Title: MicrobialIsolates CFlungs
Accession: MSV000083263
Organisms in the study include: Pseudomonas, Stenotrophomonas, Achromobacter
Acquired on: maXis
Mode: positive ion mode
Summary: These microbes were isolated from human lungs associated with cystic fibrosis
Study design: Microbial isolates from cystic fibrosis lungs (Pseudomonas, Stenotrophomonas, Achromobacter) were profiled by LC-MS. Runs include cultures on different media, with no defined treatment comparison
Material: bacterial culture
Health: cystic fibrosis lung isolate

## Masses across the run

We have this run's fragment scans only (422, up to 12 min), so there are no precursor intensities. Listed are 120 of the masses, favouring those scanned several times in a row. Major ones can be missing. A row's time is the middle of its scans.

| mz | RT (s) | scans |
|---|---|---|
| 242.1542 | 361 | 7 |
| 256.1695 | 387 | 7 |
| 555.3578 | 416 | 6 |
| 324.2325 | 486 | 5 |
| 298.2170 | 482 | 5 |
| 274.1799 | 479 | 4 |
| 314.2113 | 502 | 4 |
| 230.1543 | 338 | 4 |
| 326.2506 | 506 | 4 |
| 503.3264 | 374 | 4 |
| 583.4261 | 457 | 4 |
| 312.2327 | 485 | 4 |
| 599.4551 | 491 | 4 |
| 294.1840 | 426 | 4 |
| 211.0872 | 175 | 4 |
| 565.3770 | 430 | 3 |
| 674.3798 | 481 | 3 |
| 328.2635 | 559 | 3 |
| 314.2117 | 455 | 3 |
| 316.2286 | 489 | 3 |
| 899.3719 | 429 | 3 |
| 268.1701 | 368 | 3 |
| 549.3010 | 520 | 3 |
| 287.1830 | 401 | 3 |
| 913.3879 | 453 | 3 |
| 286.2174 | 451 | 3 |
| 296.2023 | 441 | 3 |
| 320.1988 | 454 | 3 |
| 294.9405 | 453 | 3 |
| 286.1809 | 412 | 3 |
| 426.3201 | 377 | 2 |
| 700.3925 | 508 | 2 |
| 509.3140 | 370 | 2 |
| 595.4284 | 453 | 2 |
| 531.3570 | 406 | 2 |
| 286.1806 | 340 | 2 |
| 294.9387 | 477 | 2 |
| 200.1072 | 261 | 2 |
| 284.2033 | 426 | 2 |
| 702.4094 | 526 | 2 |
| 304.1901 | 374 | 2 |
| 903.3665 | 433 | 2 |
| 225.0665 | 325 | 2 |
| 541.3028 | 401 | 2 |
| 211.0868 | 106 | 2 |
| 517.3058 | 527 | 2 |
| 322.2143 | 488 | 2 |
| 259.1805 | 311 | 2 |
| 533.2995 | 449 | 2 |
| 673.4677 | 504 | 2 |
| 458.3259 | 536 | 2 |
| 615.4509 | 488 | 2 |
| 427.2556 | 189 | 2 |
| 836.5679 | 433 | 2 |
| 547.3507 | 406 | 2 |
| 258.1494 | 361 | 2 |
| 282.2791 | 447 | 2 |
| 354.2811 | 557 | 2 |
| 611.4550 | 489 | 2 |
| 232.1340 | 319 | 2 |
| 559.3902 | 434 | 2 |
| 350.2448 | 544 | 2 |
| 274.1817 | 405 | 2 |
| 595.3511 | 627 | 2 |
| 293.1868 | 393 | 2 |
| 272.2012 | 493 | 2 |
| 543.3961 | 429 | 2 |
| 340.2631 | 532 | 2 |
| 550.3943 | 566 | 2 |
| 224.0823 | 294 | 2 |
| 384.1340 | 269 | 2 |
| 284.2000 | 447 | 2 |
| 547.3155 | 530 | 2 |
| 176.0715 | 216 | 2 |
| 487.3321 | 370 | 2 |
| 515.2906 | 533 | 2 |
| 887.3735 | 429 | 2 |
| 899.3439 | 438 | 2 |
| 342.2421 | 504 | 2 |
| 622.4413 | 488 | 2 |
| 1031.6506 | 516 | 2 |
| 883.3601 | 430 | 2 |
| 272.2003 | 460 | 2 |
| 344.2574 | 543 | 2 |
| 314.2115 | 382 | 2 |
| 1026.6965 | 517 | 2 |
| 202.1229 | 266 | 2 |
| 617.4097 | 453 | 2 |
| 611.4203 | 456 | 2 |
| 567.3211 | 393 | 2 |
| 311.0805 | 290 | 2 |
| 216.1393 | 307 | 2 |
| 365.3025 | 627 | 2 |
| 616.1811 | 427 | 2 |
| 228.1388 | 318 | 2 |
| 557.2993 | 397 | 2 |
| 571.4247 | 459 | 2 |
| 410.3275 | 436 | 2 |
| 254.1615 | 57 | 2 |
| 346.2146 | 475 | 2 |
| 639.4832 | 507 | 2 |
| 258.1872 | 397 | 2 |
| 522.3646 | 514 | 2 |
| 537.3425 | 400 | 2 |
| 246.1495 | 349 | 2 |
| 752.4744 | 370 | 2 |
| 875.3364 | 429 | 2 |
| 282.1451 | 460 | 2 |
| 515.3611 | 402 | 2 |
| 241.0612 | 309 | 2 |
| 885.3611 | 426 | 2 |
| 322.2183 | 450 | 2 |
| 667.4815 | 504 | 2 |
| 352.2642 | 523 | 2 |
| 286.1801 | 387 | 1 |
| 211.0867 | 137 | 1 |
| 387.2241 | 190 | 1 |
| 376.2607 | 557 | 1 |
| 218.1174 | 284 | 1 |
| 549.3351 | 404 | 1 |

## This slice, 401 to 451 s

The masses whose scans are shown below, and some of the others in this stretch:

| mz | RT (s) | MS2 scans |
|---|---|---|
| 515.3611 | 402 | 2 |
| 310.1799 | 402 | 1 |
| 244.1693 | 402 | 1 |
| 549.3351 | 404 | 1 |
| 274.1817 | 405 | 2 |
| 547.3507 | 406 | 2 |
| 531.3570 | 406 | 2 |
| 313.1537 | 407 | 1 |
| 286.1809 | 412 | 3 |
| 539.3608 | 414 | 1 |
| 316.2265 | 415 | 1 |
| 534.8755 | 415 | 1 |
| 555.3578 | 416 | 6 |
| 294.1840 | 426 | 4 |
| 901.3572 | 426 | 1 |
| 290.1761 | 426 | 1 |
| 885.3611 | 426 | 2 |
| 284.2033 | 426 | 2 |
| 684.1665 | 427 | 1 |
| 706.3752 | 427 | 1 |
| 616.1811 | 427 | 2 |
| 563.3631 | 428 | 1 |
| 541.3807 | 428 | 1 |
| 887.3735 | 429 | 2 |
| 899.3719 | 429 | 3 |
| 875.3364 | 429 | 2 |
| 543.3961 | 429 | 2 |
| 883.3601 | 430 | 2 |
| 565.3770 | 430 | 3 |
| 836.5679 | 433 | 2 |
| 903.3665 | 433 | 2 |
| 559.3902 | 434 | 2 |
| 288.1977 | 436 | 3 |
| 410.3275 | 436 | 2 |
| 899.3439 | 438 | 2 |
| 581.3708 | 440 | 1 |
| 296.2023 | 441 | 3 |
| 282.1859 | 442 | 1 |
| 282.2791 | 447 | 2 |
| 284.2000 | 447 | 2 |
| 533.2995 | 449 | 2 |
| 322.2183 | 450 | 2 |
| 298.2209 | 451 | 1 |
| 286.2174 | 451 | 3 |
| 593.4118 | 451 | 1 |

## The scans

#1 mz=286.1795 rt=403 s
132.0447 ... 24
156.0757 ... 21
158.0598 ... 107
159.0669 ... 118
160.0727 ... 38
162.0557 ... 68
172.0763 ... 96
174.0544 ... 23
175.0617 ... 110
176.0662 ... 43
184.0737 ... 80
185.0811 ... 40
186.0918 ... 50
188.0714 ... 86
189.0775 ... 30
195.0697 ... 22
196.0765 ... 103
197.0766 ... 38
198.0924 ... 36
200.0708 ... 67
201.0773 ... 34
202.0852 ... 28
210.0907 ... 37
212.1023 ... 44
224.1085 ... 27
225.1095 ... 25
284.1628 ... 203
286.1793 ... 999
Formula only (level 4): C18H23NO2, [M+H]+.
Peak formulas, by exact mass: m/z 132.0447 C8H6NO+ (loss of C10H18O); m/z 158.0598 C10H8NO+ (loss of C8H16O); m/z 162.0557 C9H8NO2+ (loss of C9H16); m/z 172.0763 C11H10NO+ (loss of C7H14O); m/z 174.0544 C10H8NO2+ (loss of C8H16); m/z 186.0918 C12H12NO+ (loss of C6H12O); m/z 188.0714 C11H10NO2+ (loss of C7H14); m/z 198.0924 C13H12NO+ (loss of C5H12O); m/z 200.0708 C12H10NO2+ (loss of C6H14); m/z 202.0852 C12H12NO2+ (loss of C6H12); m/z 224.1085 C15H14NO+; m/z 286.1793 C18H24NO2+ precursor

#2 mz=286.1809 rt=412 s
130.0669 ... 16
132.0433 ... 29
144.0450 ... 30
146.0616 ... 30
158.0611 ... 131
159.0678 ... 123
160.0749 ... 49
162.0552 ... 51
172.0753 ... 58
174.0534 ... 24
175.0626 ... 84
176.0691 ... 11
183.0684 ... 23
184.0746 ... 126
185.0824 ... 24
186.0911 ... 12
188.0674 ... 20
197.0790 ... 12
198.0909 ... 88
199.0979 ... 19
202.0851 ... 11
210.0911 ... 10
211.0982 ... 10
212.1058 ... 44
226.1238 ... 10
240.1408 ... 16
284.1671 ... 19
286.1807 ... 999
C18H23NO2, [M+H]+, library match (level 2). SMILES CCCCCC=CCc1c(C)c(O)c2ccccc2[n+]1[O-].
Peak formulas, by exact mass: m/z 130.0669 C9H8N+ (loss of C9H16O2); m/z 132.0433 C8H6NO+ (loss of C10H18O); m/z 144.0450 C9H6NO+ (loss of C9H18O); m/z 146.0616 C9H8NO+ (loss of C9H16O); m/z 158.0611 C10H8NO+ (loss of C8H16O); m/z 160.0749 C10H10NO+ (loss of C8H14O); m/z 162.0552 C9H8NO2+ (loss of C9H16); m/z 172.0753 C11H10NO+ (loss of C7H14O); m/z 174.0534 C10H8NO2+ (piece *c1c(C)c(O)c2ccccc2[n+]1[O-]); m/z 176.0691 C10H10NO2+ (piece *c1c(C)c(O)c2ccccc2[n+]1[O-]); m/z 184.0746 C12H10NO+ (loss of C6H14O); m/z 186.0911 C12H12NO+ (loss of C6H12O); m/z 198.0909 C13H12NO+ (loss of C5H12O); m/z 202.0851 C12H12NO2+ (loss of C6H12); m/z 212.1058 C14H14NO+ (loss of C4H10O); m/z 226.1238 C15H16NO+ (loss of C3H8O); m/z 240.1408 C16H18NO+ (loss of C2H6O); m/z 286.1807 C18H24NO2+ precursor

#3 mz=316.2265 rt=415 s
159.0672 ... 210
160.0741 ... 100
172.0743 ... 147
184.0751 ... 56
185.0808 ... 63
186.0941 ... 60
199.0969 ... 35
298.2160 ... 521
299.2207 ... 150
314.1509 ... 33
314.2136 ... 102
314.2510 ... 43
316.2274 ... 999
Likely formula C20H29NO2 ([M+H]+, ion C20H30NO2+). (p = 0.94).
Peak formulas, by exact mass: m/z 160.0741 C10H10NO+ (loss of C10H20O); m/z 172.0743 C11H10NO+ (loss of C9H20O); m/z 298.2160 C20H28NO+ (loss of H2O); m/z 316.2274 C20H30NO2+ precursor

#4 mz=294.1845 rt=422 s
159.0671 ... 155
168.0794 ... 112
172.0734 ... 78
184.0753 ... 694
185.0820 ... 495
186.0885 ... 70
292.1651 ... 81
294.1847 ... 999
Tentative formulas, best first: C20H24NO+ 0.89. The first would be C20H23NO as [M+H]+. Under C20H24NO+: assigned product ions: 184.0753 C12H10NO+, 168.0794 C12H10N+.

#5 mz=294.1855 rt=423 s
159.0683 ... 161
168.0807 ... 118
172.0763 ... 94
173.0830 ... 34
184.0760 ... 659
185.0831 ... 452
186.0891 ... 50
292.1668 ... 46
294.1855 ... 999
The ion is best explained as C20H24NO+.
Peak formulas, by exact mass: m/z 168.0807 C12H10N+ (loss of C8H14O); m/z 172.0763 C11H10NO+ (loss of C9H14); m/z 184.0760 C12H10NO+ (loss of C8H14); m/z 294.1855 C20H24NO+ precursor

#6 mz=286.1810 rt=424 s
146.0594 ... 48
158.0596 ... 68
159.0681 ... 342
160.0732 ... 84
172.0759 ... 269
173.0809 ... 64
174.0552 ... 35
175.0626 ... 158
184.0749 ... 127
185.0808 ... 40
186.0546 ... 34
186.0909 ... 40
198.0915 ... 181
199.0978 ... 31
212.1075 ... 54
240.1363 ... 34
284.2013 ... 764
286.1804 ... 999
Likely formula C18H23NO2 ([M+H]+, ion C18H24NO2+). (p = 0.94). Likely class: Quinolines and derivatives.
Peak formulas, by exact mass: m/z 146.0594 C9H8NO+ (loss of C9H16O); m/z 158.0596 C10H8NO+ (loss of C8H16O); m/z 172.0759 C11H10NO+ (loss of C7H14O); m/z 174.0552 C10H8NO2+ (loss of C8H16); m/z 184.0749 C12H10NO+ (loss of C6H14O); m/z 186.0546 C11H8NO2+ (loss of C7H16); m/z 186.0909 C12H12NO+ (loss of C6H12O); m/z 198.0915 C13H12NO+ (loss of C5H12O); m/z 212.1075 C14H14NO+ (loss of C4H10O); m/z 240.1363 C16H18NO+ (loss of C2H6O); m/z 286.1804 C18H24NO2+ precursor
Possible structures for C18H23NO2 [M+H]+ (probability): 1-hydroxy-2-[(E)-non-2-enyl]quinolin-4-one, CCCCCCC=CCc1cc(=O)c2ccccc2n1O: 0.49; CCCCCC=CCc1c(C)c(O)c2ccccc2[n+]1[O-]: 0.19; other: 0.32

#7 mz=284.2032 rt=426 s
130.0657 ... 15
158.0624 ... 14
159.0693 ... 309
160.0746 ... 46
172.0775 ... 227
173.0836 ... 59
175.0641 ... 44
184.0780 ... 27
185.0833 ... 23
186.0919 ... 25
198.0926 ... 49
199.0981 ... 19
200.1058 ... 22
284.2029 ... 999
Likely formula C19H25NO ([M+H]+, ion C19H26NO+). (p = 0.89).
Peak formulas, by exact mass: m/z 130.0657 C9H8N+ (loss of C10H18O); m/z 172.0775 C11H10NO+ (loss of C8H16); m/z 186.0919 C12H12NO+ (loss of C7H14); m/z 198.0926 C13H12NO+ (loss of C6H14); m/z 200.1058 C13H14NO+ (loss of C6H12); m/z 284.2029 C19H26NO+ precursor
Possible structures for C19H25NO [M+H]+ (probability): CCCCCCCC=CCc1cc(=O)c2ccccc2[nH]1 (in silico): 0.10; other: 0.90

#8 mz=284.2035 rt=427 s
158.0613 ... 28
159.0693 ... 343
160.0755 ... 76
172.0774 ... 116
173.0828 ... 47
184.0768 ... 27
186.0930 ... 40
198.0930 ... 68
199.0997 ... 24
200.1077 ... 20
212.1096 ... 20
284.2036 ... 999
Likely formula C19H25NO ([M+H]+, ion C19H26NO+). (p = 0.89). Likely class: Quinolines and derivatives.
Peak formulas, by exact mass: m/z 158.0613 C10H8NO+ (loss of C9H18); m/z 172.0774 C11H10NO+ (loss of C8H16); m/z 184.0768 C12H10NO+ (loss of C7H16); m/z 186.0930 C12H12NO+ (loss of C7H14); m/z 198.0930 C13H12NO+ (loss of C6H14); m/z 200.1077 C13H14NO+ (loss of C6H12); m/z 284.2036 C19H26NO+ precursor
Possible structures for C19H25NO [M+H]+ (probability): CCCCCCCC=CCc1cc(=O)c2ccccc2[nH]1 (in silico): 0.10; other: 0.90

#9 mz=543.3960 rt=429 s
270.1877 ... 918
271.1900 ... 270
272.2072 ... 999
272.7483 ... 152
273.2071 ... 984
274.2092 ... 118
Best ion formula, uncertain: C36H51N2O2+. This scan alone may not settle the call. (p = 0.81).
Peak formulas, by exact mass: m/z 270.1877 C18H24NO+

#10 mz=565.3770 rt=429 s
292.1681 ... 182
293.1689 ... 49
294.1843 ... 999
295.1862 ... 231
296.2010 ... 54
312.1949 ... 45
The ion is C36H50N2NaO2+. (p = 0.98)

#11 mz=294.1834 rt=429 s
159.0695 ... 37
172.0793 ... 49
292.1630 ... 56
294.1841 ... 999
Best ion formula, uncertain: C20H24NO+. This scan alone may not settle the call.

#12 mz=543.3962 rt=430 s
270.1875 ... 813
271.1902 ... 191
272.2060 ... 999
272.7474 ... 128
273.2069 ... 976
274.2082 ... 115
Best ion formula, uncertain: C36H51N2O2+. (p = 0.82).
Peak formulas, by exact mass: m/z 270.1875 C18H24NO+

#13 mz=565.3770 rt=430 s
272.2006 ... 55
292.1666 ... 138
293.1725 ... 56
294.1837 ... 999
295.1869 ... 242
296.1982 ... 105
The ion is C36H50N2NaO2+. (p = 0.98)

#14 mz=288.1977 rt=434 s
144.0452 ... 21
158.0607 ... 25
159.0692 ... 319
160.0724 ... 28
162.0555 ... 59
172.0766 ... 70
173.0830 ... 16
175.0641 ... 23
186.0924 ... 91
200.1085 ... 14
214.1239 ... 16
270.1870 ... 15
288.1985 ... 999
The ion is C18H26NO2+. (p = 1.00). Likely class: Quinolines and derivatives.
Peak formulas, by exact mass: m/z 144.0452 C9H6NO+ (loss of C9H20O); m/z 158.0607 C10H8NO+ (loss of C8H18O); m/z 162.0555 C9H8NO2+ (loss of C9H18); m/z 172.0766 C11H10NO+ (loss of C7H16O); m/z 186.0924 C12H12NO+ (loss of C6H14O); m/z 200.1085 C13H14NO+ (loss of C5H12O); m/z 214.1239 C14H16NO+ (loss of C4H10O); m/z 270.1870 C18H24NO+ (loss of H2O); m/z 288.1985 C18H26NO2+ precursor

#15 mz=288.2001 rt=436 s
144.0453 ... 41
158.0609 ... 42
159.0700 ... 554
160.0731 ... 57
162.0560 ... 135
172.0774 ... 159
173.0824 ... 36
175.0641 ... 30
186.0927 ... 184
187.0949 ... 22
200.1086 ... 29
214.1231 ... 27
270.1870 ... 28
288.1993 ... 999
The ion is C18H26NO2+.

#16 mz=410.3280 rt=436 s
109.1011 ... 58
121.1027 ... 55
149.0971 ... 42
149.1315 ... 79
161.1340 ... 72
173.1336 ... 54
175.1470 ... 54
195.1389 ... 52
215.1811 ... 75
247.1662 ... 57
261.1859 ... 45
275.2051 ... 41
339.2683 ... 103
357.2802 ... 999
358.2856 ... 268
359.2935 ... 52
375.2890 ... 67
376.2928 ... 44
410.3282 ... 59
Level 3: C24H40O4 | [M+NH4]+ | Deoxycholic acid or isomer | CC(CCC(=O)O)C1CCC2C3CCC4CC(O)CCC4(C)C3CC(O)C12C Ambiguous: ChenoDeoxyCholic acid (CC(CCC(=O)O)C1CCC2C3C(O)CC4CC(O)CCC4(C)C3CCC12C) fits too.
Peak formulas, by exact mass: m/z 109.1011 C8H13+; m/z 121.1027 C9H13+; m/z 149.1315 C11H17+; m/z 161.1340 C12H17+; m/z 175.1470 C13H19+; m/z 195.1389 C12H19O2+; m/z 215.1811 C16H23+; m/z 339.2683 C24H35O+; m/z 357.2802 C24H37O2+ (loss of 2 H2O + NH3); m/z 375.2890 C24H39O3+ (loss of H2O + NH3); m/z 410.3282 C24H44NO4+ precursor

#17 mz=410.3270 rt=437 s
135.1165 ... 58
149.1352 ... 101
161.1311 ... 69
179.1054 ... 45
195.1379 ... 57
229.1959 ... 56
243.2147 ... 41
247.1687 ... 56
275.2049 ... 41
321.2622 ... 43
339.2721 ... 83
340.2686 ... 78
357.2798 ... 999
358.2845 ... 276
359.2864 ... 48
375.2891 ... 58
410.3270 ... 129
Formula C24H40O4, ion [M+NH4]+. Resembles Deoxycholic acid (CC(CCC(=O)O)C1CCC2C3CCC4CC(O)CCC4(C)C3CC(O)C12C) but not peak for peak; possibly an isomer. The isomer ChenoDeoxyCholic acid (CC(CCC(=O)O)C1CCC2C3C(O)CC4CC(O)CCC4(C)C3CCC12C) fits about as well.
Peak formulas, by exact mass: m/z 135.1165 C10H15+; m/z 161.1311 C12H17+; m/z 195.1379 C12H19O2+; m/z 339.2721 C24H35O+; m/z 357.2798 C24H37O2+ (loss of 2 H2O + NH3); m/z 375.2891 C24H39O3+ (loss of H2O + NH3); m/z 410.3270 C24H44NO4+ precursor

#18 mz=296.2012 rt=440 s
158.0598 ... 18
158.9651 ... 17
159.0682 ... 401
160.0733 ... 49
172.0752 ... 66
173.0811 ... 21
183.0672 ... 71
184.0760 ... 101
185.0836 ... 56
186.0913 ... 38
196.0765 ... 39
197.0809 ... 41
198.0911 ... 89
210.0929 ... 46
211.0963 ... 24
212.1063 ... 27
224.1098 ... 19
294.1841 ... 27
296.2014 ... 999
The ion is C20H26NO+. (p = 0.99). Likely class: Quinolines and derivatives.
Peak formulas, by exact mass: m/z 158.0598 C10H8NO+ (loss of C10H18); m/z 172.0752 C11H10NO+ (loss of C9H16); m/z 184.0760 C12H10NO+ (loss of C8H16); m/z 186.0913 C12H12NO+ (loss of C8H14); m/z 196.0765 C13H10NO+ (loss of C7H16); m/z 198.0911 C13H12NO+ (loss of C7H14); m/z 210.0929 C14H12NO+ (loss of C6H14); m/z 212.1063 C14H14NO+ (loss of C6H12); m/z 296.2014 C20H26NO+ precursor

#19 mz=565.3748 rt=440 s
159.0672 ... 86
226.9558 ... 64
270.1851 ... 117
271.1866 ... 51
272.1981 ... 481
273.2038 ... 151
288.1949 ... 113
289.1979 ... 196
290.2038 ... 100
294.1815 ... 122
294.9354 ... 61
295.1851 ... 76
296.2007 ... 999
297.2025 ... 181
The ion is C36H50N2NaO2+. This scan alone may not settle the call. (p = 0.92).
Peak formulas, by exact mass: m/z 289.1979 C22H25+; m/z 294.1815 C18H25NNaO+

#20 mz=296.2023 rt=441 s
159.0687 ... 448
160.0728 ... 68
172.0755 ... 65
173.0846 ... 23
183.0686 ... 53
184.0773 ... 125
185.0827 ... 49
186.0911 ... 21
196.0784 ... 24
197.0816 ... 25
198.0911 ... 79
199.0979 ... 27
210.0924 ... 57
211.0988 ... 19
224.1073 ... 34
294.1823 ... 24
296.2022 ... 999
The ion is C20H26NO+. (p = 0.99). Likely class: Quinolines and derivatives.
Peak formulas, by exact mass: m/z 172.0755 C11H10NO+ (loss of C9H16); m/z 184.0773 C12H10NO+ (loss of C8H16); m/z 186.0911 C12H12NO+ (loss of C8H14); m/z 198.0911 C13H12NO+ (loss of C7H14); m/z 210.0924 C14H12NO+ (loss of C6H14); m/z 224.1073 C15H14NO+ (loss of C5H12); m/z 296.2022 C20H26NO+ precursor

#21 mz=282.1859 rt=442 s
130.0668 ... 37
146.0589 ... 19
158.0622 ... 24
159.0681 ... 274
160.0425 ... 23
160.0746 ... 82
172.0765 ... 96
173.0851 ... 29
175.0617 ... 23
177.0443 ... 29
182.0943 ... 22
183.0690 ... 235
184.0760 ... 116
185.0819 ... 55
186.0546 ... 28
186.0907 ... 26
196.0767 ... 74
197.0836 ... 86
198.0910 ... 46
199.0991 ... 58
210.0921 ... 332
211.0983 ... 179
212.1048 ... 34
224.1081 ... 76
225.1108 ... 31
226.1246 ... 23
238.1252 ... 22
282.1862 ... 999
Tentative formulas, best first: C19H24NO+ 0.82. The first would be C19H23NO as [M+H]+. Under C19H24NO+: assigned product ions: 238.1252 C16H16NO+, 226.1246 C15H16NO+, 224.1081 C15H14NO+, 212.1048 C14H14NO+, 210.0921 C14H12NO+, 198.0910 C13H12NO+, 196.0767 C13H10NO+, 186.0907 C12H12NO+, 184.0760 C12H10NO+, 172.0765 C11H10NO+, 160.0746 C10H10NO+, 146.0589 C9H8NO+, 130.0668 C9H8N+.

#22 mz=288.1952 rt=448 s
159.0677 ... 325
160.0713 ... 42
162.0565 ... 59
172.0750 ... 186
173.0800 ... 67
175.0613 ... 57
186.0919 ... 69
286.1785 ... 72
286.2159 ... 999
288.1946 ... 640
The ion is C18H26NO2+.

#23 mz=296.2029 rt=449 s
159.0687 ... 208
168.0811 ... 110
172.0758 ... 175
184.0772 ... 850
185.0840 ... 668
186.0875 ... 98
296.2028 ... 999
Tentative formulas, best first: C20H26NO+ 0.81. The first would be C20H25NO as [M+H]+. Under C20H26NO+: assigned ions: 184.0772 C12H10NO+, 172.0758 C11H10NO+, 168.0811 C12H10N+.

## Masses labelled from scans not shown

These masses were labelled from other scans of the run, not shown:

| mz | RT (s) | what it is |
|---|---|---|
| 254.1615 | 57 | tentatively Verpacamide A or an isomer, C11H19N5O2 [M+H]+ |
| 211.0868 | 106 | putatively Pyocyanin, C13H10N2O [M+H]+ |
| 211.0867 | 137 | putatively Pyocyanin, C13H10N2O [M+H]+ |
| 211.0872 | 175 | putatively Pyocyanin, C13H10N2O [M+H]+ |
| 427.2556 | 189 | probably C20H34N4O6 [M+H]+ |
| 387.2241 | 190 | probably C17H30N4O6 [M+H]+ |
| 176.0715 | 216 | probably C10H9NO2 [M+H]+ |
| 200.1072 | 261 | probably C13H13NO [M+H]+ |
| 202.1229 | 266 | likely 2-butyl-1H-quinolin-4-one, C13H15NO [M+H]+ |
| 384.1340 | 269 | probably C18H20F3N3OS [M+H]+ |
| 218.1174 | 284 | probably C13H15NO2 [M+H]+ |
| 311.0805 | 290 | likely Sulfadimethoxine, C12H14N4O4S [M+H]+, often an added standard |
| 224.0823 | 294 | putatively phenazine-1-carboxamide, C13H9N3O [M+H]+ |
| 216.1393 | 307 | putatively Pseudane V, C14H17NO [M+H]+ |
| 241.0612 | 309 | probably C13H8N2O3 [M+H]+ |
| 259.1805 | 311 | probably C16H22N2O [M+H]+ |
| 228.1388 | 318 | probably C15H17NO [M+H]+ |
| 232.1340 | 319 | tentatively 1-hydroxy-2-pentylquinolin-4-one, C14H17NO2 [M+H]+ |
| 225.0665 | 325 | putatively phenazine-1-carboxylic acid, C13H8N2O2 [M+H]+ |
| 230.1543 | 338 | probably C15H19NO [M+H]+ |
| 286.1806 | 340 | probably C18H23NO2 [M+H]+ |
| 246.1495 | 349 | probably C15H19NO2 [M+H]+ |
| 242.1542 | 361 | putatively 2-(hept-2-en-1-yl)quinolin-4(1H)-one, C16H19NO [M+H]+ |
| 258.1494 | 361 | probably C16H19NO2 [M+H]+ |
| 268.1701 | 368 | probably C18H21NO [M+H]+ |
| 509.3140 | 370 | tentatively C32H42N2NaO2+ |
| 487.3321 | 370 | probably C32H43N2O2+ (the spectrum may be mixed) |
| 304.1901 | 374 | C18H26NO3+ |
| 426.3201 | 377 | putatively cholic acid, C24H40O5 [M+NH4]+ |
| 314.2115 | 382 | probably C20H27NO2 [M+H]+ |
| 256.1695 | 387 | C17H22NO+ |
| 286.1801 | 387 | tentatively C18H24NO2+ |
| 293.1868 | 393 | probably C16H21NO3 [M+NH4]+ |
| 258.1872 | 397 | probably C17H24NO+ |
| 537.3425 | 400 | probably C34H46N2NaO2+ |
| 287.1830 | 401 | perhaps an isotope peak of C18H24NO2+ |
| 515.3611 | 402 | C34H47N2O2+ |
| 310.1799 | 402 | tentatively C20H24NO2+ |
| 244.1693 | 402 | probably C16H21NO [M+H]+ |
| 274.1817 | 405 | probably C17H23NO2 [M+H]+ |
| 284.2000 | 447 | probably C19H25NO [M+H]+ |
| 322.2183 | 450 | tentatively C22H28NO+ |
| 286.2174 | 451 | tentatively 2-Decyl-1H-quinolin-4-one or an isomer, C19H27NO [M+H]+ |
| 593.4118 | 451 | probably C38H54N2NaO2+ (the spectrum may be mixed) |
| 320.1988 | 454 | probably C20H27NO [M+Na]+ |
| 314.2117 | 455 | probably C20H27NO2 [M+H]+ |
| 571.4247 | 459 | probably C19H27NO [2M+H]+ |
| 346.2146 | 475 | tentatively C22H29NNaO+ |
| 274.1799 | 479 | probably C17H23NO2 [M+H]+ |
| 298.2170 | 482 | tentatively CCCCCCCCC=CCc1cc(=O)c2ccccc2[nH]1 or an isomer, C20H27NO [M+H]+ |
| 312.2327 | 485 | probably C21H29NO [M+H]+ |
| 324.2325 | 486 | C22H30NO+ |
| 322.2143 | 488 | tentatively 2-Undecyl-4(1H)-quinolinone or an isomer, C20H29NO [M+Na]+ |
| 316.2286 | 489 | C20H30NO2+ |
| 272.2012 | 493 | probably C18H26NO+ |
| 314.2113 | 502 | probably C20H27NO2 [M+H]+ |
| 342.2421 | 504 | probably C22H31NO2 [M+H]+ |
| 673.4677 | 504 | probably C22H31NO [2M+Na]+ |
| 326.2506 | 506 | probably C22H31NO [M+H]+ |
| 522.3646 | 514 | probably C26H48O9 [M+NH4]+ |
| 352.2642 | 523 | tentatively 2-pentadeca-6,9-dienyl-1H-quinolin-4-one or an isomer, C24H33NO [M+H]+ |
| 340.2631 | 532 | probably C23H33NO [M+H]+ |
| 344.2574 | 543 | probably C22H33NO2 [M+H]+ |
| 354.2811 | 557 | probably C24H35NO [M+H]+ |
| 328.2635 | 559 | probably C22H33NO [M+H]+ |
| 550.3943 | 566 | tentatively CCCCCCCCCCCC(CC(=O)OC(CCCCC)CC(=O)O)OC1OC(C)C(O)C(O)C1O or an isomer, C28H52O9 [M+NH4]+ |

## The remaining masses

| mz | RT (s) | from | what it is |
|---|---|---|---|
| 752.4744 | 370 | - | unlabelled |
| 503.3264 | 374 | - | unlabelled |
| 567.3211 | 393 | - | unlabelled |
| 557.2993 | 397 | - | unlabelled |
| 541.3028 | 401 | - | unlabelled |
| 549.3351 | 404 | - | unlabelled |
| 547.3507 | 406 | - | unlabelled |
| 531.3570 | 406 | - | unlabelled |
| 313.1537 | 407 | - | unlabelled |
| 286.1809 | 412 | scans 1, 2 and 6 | putatively CCCCCC=CCc1c(C)c(O)c2ccccc2[n+]1[O-], C18H23NO2 [M+H]+ |
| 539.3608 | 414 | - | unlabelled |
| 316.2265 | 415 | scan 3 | probably C20H29NO2 [M+H]+ |
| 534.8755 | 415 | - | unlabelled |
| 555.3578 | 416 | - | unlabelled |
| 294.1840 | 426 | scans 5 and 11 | C20H24NO+ |
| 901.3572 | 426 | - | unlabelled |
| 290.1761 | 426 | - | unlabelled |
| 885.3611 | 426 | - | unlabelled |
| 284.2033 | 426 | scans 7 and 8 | probably C19H25NO [M+H]+ |
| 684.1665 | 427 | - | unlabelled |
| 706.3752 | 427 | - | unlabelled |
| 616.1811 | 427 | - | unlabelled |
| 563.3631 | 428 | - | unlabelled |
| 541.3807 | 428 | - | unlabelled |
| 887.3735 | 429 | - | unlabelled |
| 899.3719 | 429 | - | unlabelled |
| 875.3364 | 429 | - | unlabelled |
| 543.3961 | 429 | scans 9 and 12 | tentatively C36H51N2O2+ |
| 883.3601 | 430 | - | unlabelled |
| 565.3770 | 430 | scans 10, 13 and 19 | C36H50N2NaO2+ |
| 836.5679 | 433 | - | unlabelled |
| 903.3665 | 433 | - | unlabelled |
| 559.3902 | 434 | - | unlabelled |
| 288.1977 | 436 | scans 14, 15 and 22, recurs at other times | C18H26NO2+ (perhaps background, or a peak's tail) |
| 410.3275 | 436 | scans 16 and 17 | tentatively Deoxycholic acid or an isomer, C24H40O4 [M+NH4]+ |
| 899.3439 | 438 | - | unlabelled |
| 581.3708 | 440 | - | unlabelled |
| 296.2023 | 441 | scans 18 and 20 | C20H26NO+ |
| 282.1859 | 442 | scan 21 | unlabelled |
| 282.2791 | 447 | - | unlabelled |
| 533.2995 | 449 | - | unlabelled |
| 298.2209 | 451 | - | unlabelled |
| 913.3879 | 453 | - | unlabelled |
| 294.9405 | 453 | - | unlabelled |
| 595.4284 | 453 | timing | probably [2M+H]+ of the molecule that gives 320.1988 (C20H27NO) |
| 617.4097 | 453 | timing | probably [2M+Na]+ of the molecule that gives 320.1988 (C20H27NO) |
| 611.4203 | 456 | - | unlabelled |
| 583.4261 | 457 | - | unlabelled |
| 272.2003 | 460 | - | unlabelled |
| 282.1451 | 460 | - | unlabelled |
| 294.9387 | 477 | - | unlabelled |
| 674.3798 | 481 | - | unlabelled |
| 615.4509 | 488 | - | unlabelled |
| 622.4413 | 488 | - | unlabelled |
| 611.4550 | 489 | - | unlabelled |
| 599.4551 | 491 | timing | probably [2M+H]+ of the molecule that gives 322.2143 (tentatively 2-Undecyl-4(1H)-quinolinone or an isomer) |
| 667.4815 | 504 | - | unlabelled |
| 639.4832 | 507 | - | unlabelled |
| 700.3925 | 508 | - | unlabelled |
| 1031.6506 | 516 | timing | probably [2M+Na]+ of the molecule that gives 522.3646 (C26H48O9) |
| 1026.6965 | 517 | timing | probably [2M+NH4]+ of the molecule that gives 522.3646 (C26H48O9) |
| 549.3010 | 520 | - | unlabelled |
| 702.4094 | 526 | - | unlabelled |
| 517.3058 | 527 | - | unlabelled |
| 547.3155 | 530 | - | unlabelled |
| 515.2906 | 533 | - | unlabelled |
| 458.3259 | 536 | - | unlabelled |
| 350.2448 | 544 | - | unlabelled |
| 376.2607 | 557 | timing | probably [M+Na]+ of the molecule that gives 354.2811 (C24H35NO) |
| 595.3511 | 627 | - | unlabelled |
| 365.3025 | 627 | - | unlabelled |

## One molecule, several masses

- At 454 s, 3 masses probably come from one molecule, C20H27NO: 320.1988 [M+Na]+, 595.4284 [2M+H]+ and 617.4097 [2M+Na]+.
- At 488 s, 2 masses probably come from one molecule, tentatively 2-Undecyl-4(1H)-quinolinone or an isomer (C20H29NO): 322.2143 [M+Na]+ and 599.4551 [2M+H]+.
- At 514 s, 3 masses probably come from one molecule, C26H48O9: 522.3646 [M+NH4]+, 1031.6506 [2M+Na]+ and 1026.6965 [2M+NH4]+.
- At 557 s, 2 masses probably come from one molecule, C24H35NO: 354.2811 [M+H]+ and 376.2607 [M+Na]+.